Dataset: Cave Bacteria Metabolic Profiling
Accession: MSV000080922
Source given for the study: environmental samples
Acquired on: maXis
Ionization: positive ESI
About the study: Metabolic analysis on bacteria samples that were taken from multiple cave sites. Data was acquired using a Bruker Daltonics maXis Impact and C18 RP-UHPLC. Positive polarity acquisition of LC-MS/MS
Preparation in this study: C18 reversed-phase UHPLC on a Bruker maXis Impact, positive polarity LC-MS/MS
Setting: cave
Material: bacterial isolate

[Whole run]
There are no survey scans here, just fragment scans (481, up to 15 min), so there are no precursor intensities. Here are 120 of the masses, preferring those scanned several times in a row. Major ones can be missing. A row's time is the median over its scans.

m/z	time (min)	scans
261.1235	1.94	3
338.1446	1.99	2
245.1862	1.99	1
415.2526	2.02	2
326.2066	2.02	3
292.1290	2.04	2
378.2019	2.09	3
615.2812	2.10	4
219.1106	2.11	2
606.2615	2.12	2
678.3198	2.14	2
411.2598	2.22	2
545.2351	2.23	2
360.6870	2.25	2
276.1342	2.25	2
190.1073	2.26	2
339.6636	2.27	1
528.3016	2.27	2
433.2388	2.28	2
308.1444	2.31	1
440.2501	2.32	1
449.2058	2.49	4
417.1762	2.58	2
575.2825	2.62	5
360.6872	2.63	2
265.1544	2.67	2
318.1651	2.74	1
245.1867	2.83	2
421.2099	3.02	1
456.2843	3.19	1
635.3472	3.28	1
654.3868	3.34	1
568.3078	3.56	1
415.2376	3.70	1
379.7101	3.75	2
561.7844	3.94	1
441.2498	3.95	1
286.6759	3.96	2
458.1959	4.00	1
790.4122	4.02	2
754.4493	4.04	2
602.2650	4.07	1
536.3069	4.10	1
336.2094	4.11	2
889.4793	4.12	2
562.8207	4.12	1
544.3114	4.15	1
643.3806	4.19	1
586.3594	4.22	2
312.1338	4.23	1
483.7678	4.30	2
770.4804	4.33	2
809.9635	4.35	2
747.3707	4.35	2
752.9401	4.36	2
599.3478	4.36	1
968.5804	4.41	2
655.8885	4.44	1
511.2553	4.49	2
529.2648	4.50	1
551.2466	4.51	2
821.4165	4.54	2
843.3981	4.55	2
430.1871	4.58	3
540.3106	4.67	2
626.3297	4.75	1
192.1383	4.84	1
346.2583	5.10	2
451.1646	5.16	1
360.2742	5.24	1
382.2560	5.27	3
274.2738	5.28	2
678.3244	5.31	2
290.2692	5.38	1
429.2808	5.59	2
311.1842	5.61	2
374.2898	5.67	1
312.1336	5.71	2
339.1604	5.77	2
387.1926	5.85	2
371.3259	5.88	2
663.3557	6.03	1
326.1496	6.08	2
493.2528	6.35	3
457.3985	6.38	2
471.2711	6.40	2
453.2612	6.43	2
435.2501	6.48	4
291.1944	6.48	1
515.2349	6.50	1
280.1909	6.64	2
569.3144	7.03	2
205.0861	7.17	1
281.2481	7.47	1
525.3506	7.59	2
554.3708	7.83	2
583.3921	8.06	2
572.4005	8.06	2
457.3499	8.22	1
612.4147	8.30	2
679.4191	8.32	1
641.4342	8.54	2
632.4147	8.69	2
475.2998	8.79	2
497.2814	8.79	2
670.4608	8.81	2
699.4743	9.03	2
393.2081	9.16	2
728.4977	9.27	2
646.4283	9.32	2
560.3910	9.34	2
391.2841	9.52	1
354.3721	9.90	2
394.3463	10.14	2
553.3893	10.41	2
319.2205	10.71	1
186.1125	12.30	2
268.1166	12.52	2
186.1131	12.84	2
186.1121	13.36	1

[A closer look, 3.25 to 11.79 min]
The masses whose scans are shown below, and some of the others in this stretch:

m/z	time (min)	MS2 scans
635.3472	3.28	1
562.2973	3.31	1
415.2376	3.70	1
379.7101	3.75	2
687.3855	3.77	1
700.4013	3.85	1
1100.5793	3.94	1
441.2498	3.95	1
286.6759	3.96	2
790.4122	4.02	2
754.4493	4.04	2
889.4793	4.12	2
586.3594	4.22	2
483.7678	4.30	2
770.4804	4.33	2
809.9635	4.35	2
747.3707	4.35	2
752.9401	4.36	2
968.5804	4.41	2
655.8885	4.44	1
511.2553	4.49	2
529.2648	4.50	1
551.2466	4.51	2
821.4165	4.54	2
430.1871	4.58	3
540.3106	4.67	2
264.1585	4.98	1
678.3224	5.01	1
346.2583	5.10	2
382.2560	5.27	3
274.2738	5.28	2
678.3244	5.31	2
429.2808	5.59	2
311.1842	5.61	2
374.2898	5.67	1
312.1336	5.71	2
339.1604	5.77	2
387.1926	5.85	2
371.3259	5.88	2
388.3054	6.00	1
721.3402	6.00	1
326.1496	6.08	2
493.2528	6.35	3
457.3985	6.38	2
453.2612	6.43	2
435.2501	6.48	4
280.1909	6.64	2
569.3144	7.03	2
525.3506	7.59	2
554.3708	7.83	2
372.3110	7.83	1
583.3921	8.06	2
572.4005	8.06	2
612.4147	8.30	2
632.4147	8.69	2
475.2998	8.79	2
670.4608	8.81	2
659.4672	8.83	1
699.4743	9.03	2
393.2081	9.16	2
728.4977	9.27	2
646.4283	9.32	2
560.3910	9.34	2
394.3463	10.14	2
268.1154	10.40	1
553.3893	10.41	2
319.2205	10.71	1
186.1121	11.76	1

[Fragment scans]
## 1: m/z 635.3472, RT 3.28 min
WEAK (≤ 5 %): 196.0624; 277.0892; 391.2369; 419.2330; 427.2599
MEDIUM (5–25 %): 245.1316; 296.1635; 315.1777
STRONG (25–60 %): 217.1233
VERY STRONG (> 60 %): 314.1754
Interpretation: Ion formula probably C30H47N6O9+. A better scan would help confirm this. (p = 0.70).
Peak assignments:
  217.1233 C14H17O2+
  245.1316 C19H17+
  314.1754 C19H24NO3+
  419.2330 C21H31N4O5+

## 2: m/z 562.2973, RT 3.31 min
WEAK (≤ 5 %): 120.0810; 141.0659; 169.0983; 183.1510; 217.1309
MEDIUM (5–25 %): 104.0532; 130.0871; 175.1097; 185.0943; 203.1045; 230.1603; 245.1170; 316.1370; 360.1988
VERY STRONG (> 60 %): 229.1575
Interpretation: Ion C24H44N5O8S+, likely [M+H]+ of C24H43N5O8S; structure open. (p = 0.88).
Peak assignments:
  104.0532 C4H10NS+
  120.0810 C8H10N+
  130.0871 C6H12NO2+
  141.0659 C6H9N2O2+
  169.0983 C8H13N2O2+
  183.1510 C10H19N2O+
  217.1309 C8H17N4O3+
  245.1170 C15H17O3+
  316.1370 C14H22NO7+

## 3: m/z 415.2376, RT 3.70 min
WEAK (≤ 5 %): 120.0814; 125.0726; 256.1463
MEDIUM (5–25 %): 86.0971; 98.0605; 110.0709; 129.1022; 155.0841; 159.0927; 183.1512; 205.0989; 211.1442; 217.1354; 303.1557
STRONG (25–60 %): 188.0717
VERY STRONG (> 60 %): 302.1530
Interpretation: Tentatively CC(C)CC(N)C(=O)N1CCCC1C(=O)NC(Cc1c[nH]c2ccccc12)C(=O)O or a related isomer (C22H30N4O4, [M+H]+). (p = 0.52). Class: Carboxylic acids and derivatives.
Peak assignments:
  86.0971 C5H12N+
  98.0605 C5H8NO+
  110.0709 C5H8N3+
  120.0814 C8H10N+
  125.0726 C6H9N2O+
  129.1022 C6H13N2O+
  155.0841 C12H11+
  159.0927 C10H11N2+
  183.1512 C10H19N2O+
  188.0717 C11H10NO2+
  211.1442 C11H19N2O2+
  217.1354 C13H17N2O+
  256.1463 C15H18N3O+
Ranked candidates for C22H30N4O4 [M+H]+:
  CC(C)CC(N)C(=O)N1CCCC1C(=O)NC(Cc1c[nH]c2ccccc12)C(=O)O 0.16
  none of these 0.84

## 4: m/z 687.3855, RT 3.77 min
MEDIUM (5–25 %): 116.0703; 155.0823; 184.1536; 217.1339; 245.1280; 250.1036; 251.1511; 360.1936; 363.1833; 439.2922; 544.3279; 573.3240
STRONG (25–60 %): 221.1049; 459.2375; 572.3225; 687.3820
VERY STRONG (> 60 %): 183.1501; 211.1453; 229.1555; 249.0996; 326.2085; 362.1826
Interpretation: Ion C33H51N8O8+, likely [M+H]+ of C33H50N8O8; structure open. (p = 0.89). Class: Polypeptides. A better scan would help confirm this.
Peak assignments:
  116.0703 C5H10NO2+
  155.0823 C7H11N2O2+
  183.1501 C10H19N2O+
  211.1453 C11H19N2O2+
  217.1339 C13H17N2O+
  229.1555 C11H21N2O3+
  687.3820 precursor

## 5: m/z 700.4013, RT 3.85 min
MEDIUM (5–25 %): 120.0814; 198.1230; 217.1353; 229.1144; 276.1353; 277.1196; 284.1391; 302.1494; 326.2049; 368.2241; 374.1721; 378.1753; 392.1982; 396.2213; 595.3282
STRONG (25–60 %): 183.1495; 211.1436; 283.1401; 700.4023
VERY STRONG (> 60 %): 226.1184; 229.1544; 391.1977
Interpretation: No confident formula. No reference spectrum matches.

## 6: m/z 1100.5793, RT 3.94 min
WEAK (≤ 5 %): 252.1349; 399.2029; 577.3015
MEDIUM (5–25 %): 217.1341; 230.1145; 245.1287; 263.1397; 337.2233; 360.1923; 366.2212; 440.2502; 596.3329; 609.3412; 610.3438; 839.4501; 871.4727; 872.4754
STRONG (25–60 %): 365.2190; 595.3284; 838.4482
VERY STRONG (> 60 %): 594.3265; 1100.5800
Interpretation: Ion formula C55H78N11O13+; adduct and structure open. (p = 0.98). Class: Carboxylic acids and derivatives.
Peak assignments:
  217.1341 C13H17N2O+
  252.1349 C12H18N3O3+
  263.1397 C14H19N2O3+
  1100.5800 precursor

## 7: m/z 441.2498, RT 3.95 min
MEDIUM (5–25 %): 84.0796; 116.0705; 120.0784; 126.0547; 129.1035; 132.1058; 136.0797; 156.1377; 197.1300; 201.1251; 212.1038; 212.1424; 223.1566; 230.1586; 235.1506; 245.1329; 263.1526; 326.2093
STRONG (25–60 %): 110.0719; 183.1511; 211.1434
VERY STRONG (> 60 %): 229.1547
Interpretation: Low-mass fragments fit 116.0705 C5H10NO2+, 84.0796 C5H10N+. Often a marker: 84.0796 (lysine or pipecolate immonium); isomers are possible. Formula candidates: C24H33N4O4+, score 0.10. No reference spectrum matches.

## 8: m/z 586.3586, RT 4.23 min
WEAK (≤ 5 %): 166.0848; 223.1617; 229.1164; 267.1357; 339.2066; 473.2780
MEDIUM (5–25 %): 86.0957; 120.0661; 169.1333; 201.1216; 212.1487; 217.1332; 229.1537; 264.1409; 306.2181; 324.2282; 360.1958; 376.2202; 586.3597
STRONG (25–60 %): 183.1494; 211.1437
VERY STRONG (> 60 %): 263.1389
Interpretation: Tentatively CC(C)CC(N)C(=O)N1CCCC1C(=O)NC(CC(C)C)C(=O)N1CCCC1C(=O)NC(Cc1ccccc1)C(=O)O or a related isomer (C31H47N5O6, [M+H]+). (p = 0.52).
Peak assignments:
  86.0957 C5H12N+
  120.0661 C4H10NO3+
  169.1333 C9H17N2O+
  183.1494 C10H19N2O+
  211.1437 C11H19N2O2+
  217.1332 C13H17N2O+
  229.1537 C11H21N2O3+
  263.1389 C14H19N2O3+
  306.2181 C17H28N3O2+
  360.1958 C19H26N3O4+
  586.3597 precursor
Ranked candidates for C31H47N5O6 [M+H]+:
  CC(C)CC(N)C(=O)N1CCCC1C(=O)NC(CC(C)C)C(=O)N1CCCC1C(=O)NC(Cc1ccccc1)C(=O)O 0.34
  none of these 0.66

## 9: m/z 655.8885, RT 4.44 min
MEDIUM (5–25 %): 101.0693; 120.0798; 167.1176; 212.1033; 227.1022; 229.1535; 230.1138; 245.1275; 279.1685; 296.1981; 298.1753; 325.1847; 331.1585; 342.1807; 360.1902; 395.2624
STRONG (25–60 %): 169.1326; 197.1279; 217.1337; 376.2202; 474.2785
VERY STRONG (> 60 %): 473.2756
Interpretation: Low-mass fragments fit 101.0693 C4H9N2O+. No confident formula. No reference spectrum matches.

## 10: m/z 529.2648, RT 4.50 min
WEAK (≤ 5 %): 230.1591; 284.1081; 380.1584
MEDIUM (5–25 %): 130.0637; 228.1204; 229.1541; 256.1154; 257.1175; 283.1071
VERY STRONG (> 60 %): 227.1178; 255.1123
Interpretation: Ion C27H37N4O7+, likely [M+H]+ of C27H36N4O7; structure open. Another ion of the same compound would help confirm this. (p = 0.80).
Peak assignments:
  130.0637 C9H8N+
  227.1178 C14H15N2O+
  229.1541 C11H21N2O3+
  255.1123 C15H15N2O2+
  380.1584 C21H22N3O4+

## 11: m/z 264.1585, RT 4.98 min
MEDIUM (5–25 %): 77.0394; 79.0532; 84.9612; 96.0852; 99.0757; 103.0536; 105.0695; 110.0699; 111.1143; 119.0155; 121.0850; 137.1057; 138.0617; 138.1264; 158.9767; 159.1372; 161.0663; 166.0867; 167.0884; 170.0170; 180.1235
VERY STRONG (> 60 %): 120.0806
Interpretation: Tentatively Phe-C6:0, CCCCCC(=O)NC(Cc1ccccc1)C(=O)O or a related isomer (C15H21NO3, [M+H]+). (p = 0.57). Class: Carboxylic acids and derivatives.
Peak assignments:
  77.0394 C6H5+
  79.0532 C6H7+
  103.0536 C8H7+
  105.0695 C8H9+
  120.0806 C8H10N+
  138.1264 C9H16N+
  159.1372 C9H19O2+
  166.0867 C9H12NO2+ (C6H10O lost)
Ranked candidates for C15H21NO3 [M+H]+:
  Phe-C6:0, CCCCCC(=O)NC(Cc1ccccc1)C(=O)O 0.18
  2-(4-methylpentanoylamino)-3-phenylpropanoic acid, CC(C)CCC(=O)NC(Cc1ccccc1)C(=O)O 0.18
  none of these 0.64

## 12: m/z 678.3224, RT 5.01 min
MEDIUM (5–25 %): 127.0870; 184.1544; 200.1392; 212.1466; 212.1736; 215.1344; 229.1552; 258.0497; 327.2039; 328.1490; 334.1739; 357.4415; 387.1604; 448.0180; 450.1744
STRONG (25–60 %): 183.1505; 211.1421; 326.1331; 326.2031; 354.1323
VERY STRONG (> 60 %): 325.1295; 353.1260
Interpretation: No confident formula. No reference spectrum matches.

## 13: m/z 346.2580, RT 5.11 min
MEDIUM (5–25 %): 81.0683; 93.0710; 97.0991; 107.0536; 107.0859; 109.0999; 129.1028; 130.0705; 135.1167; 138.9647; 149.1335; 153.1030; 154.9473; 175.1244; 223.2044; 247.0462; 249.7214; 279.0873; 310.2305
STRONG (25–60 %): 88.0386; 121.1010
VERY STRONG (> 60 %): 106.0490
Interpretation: Ion formula probably C18H36NO5+. (p = 0.58).
Peak assignments:
  81.0683 C6H9+
  88.0386 C3H6NO2+
  93.0710 C7H9+
  106.0490 C3H8NO3+
  107.0859 C8H11+
  109.0999 C8H13+
  121.1010 C9H13+
  135.1167 C10H15+
  149.1335 C11H17+
  223.2044 C15H27O+

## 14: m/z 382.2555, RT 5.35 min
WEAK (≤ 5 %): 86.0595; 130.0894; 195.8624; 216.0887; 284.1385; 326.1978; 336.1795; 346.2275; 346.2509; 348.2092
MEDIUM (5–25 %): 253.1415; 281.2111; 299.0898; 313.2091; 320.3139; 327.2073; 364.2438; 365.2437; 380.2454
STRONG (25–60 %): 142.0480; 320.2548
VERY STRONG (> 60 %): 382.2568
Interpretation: Ion formula probably C19H37NNaO5+. (p = 0.83).
Peak assignments:
  86.0595 C4H8NO+
  142.0480 C4H9NNaO3+
  253.1415 C12H22NaO4+
  320.2548 C18H35NNaO2+ (CH2O3 lost)
  326.1978 C15H29NNaO5+ (C4H8 lost)
  364.2438 C19H35NNaO4+ (H2O lost)
  382.2568 precursor
Ranked candidates for C19H37NO5 [M+Na]+:
  CCCCCCCCCCCCC(O)CC(=O)NC(C(=O)O)C(C)O (in silico) 0.11
  none of these 0.89

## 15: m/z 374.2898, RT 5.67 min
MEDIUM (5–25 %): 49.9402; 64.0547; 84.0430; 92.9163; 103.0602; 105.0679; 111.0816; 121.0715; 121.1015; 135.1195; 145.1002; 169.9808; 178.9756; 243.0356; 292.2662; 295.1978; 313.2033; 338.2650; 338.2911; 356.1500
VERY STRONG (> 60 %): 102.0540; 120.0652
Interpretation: Ion formula C20H40NO5+; adduct and structure open. Some main peaks are unassigned, so the spectrum may be mixed.

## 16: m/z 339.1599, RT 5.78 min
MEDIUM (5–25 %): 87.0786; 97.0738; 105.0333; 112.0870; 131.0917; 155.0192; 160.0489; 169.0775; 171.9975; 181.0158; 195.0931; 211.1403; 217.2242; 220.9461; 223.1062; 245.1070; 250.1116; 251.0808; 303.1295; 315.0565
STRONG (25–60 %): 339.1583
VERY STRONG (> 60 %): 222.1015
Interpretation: Ion C22H19N4+, likely [M+H]+ of C22H18N4; structure open. (p = 0.92). Class: Indoles and derivatives. A better scan would help confirm this.
Peak assignments:
  112.0870 C5H10N3+
  169.0775 C11H9N2+
  195.0931 C13H11N2+
  222.1015 C14H12N3+
  245.1070 C17H13N2+ (C5H6N2 lost)
  339.1583 precursor
Ranked candidates for C22H18N4 [M+H]+:
  2,5-bis(3-indolylmethyl)pyrazine, c1ccc2c(Cc3cnc(Cc4c[nH]c5ccccc45)cn3)c[nH]c2c1 0.41
  none of these 0.59

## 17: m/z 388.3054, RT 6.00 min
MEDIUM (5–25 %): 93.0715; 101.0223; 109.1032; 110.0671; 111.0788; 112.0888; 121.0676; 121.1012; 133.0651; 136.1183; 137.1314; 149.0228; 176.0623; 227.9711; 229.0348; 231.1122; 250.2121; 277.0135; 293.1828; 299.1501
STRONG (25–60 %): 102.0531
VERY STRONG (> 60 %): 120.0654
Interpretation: Ion formula probably C21H42NO5+. Some main peaks are unassigned, so the spectrum may be mixed.

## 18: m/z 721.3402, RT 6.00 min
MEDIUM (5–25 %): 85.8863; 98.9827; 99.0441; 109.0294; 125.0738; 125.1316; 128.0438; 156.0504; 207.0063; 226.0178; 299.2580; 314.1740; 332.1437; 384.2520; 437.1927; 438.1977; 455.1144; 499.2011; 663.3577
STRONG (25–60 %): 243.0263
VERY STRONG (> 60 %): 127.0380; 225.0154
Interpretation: Low-mass fragments fit 125.1316 C9H17+. No confident formula. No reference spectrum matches.

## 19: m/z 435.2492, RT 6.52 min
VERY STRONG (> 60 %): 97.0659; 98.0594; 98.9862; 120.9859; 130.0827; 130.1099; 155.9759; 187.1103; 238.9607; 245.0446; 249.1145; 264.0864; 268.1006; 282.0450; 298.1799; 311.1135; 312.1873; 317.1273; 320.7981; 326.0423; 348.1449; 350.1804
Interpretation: Ion formula probably C21H40O7P+. Another ion of the same compound would help confirm this. Some main peaks are unassigned, so the spectrum may be mixed.

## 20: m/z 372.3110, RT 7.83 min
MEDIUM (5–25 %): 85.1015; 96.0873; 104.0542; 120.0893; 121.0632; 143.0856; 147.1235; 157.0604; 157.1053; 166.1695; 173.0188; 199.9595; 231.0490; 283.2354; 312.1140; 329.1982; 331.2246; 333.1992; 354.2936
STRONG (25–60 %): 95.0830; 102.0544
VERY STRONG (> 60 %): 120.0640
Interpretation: Ion formula probably C21H42NO4+. Some main peaks are unassigned, so the spectrum may be mixed.

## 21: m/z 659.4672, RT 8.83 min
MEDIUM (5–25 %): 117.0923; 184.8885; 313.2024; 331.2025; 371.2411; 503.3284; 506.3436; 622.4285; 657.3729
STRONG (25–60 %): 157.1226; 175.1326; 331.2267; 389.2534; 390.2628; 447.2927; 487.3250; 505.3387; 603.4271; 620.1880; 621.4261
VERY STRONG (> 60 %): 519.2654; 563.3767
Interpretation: Ion formula probably C36H68O8P+. Another ion of the same compound would help confirm this.

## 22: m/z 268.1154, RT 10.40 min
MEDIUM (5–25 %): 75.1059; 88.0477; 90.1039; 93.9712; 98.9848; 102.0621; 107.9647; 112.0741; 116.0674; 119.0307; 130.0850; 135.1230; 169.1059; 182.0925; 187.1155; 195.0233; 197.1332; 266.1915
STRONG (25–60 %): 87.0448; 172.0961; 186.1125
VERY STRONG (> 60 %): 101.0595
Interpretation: Low-mass fragments fit 90.1039 C3H12N3+, 87.0448 C4H7O2+. No confident formula. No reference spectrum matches.

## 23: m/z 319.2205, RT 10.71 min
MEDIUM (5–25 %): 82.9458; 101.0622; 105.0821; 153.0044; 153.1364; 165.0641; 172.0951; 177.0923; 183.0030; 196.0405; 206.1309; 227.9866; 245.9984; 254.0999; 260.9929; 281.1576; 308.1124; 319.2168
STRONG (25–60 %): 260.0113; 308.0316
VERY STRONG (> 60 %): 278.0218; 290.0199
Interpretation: No confident formula. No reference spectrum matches.

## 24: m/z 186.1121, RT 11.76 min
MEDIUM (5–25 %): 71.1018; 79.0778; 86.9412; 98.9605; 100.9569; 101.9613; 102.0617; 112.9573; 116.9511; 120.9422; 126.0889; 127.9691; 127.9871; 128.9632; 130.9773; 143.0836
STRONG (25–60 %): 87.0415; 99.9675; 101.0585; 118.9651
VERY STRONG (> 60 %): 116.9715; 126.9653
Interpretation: Ion formula probably C9H16NO3+. This spectrum alone may not be enough to confirm it. Some main peaks are unassigned, so the spectrum may be mixed.

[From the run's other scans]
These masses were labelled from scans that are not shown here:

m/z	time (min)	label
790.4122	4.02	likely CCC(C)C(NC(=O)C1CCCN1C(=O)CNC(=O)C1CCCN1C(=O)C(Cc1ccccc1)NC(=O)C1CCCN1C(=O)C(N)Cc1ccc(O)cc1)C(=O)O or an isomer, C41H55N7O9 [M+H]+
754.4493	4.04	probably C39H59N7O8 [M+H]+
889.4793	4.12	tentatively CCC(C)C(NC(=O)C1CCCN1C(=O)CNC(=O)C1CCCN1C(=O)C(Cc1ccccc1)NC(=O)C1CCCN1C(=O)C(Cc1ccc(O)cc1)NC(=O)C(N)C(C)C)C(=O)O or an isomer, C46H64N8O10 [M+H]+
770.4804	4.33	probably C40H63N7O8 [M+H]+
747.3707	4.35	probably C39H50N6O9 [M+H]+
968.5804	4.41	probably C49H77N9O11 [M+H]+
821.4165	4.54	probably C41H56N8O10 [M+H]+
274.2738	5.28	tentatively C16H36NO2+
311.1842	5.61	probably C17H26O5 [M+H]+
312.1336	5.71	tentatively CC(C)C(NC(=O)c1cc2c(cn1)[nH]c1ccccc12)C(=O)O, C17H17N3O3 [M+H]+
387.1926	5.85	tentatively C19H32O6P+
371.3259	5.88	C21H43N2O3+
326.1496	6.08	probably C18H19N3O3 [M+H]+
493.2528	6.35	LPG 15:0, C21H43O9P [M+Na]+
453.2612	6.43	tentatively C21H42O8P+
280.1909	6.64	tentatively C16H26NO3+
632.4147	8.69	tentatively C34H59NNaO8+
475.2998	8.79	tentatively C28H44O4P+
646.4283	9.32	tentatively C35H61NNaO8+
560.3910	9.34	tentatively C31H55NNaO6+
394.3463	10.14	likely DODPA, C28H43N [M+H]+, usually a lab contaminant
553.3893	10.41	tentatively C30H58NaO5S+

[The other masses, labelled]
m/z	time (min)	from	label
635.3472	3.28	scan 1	tentatively C30H47N6O9+
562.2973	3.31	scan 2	probably C24H43N5O8S [M+H]+
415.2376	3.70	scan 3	tentatively CC(C)CC(N)C(=O)N1CCCC1C(=O)NC(Cc1c[nH]c2ccccc12)C(=O)O or an isomer, C22H30N4O4 [M+H]+
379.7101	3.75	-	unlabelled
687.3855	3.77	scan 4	probably C33H50N8O8 [M+H]+
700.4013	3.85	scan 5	unlabelled
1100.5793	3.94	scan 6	C55H78N11O13+
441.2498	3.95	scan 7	unlabelled
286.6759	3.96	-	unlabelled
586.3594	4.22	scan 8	tentatively CC(C)CC(N)C(=O)N1CCCC1C(=O)NC(CC(C)C)C(=O)N1CCCC1C(=O)NC(Cc1ccccc1)C(=O)O or an isomer, C31H47N5O6 [M+H]+
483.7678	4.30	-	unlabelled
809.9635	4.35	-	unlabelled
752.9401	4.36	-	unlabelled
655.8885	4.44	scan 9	unlabelled
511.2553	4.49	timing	probably [M+H-H2O]+ of the molecule that gives 529.2648 (C27H36N4O7)
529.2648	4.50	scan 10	probably C27H36N4O7 [M+H]+
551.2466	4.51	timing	probably [M+Na]+ of the molecule that gives 529.2648 (C27H36N4O7)
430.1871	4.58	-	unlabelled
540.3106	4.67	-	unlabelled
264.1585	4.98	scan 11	tentatively Phe-C6:0 or an isomer, C15H21NO3 [M+H]+
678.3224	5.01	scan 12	unlabelled
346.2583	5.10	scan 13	tentatively C18H36NO5+
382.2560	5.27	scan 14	tentatively C19H37NNaO5+
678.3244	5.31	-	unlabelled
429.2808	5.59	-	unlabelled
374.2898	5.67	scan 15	probably C20H40NO5+ (the spectrum may be mixed)
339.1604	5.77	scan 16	probably C22H18N4 [M+H]+
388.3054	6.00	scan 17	tentatively C21H42NO5+ (the spectrum may be mixed)
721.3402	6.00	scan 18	unlabelled
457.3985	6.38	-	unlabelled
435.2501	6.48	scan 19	tentatively C21H40O7P+ (the spectrum may be mixed)
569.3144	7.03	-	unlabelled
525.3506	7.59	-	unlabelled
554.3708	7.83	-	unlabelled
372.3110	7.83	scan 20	tentatively C21H42NO4+ (the spectrum may be mixed)
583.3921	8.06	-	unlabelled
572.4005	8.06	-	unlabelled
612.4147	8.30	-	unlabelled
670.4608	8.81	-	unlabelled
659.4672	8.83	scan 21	tentatively C36H68O8P+
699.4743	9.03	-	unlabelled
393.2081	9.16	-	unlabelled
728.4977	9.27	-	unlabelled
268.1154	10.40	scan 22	unlabelled
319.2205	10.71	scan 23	unlabelled
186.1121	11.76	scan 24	tentatively C9H16NO3+ (the spectrum may be mixed)

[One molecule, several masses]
- At 4.50 min, 3 masses probably come from one molecule, C27H36N4O7: 529.2648 [M+H]+, 551.2466 [M+Na]+ and 511.2553 [M+H-H2O]+.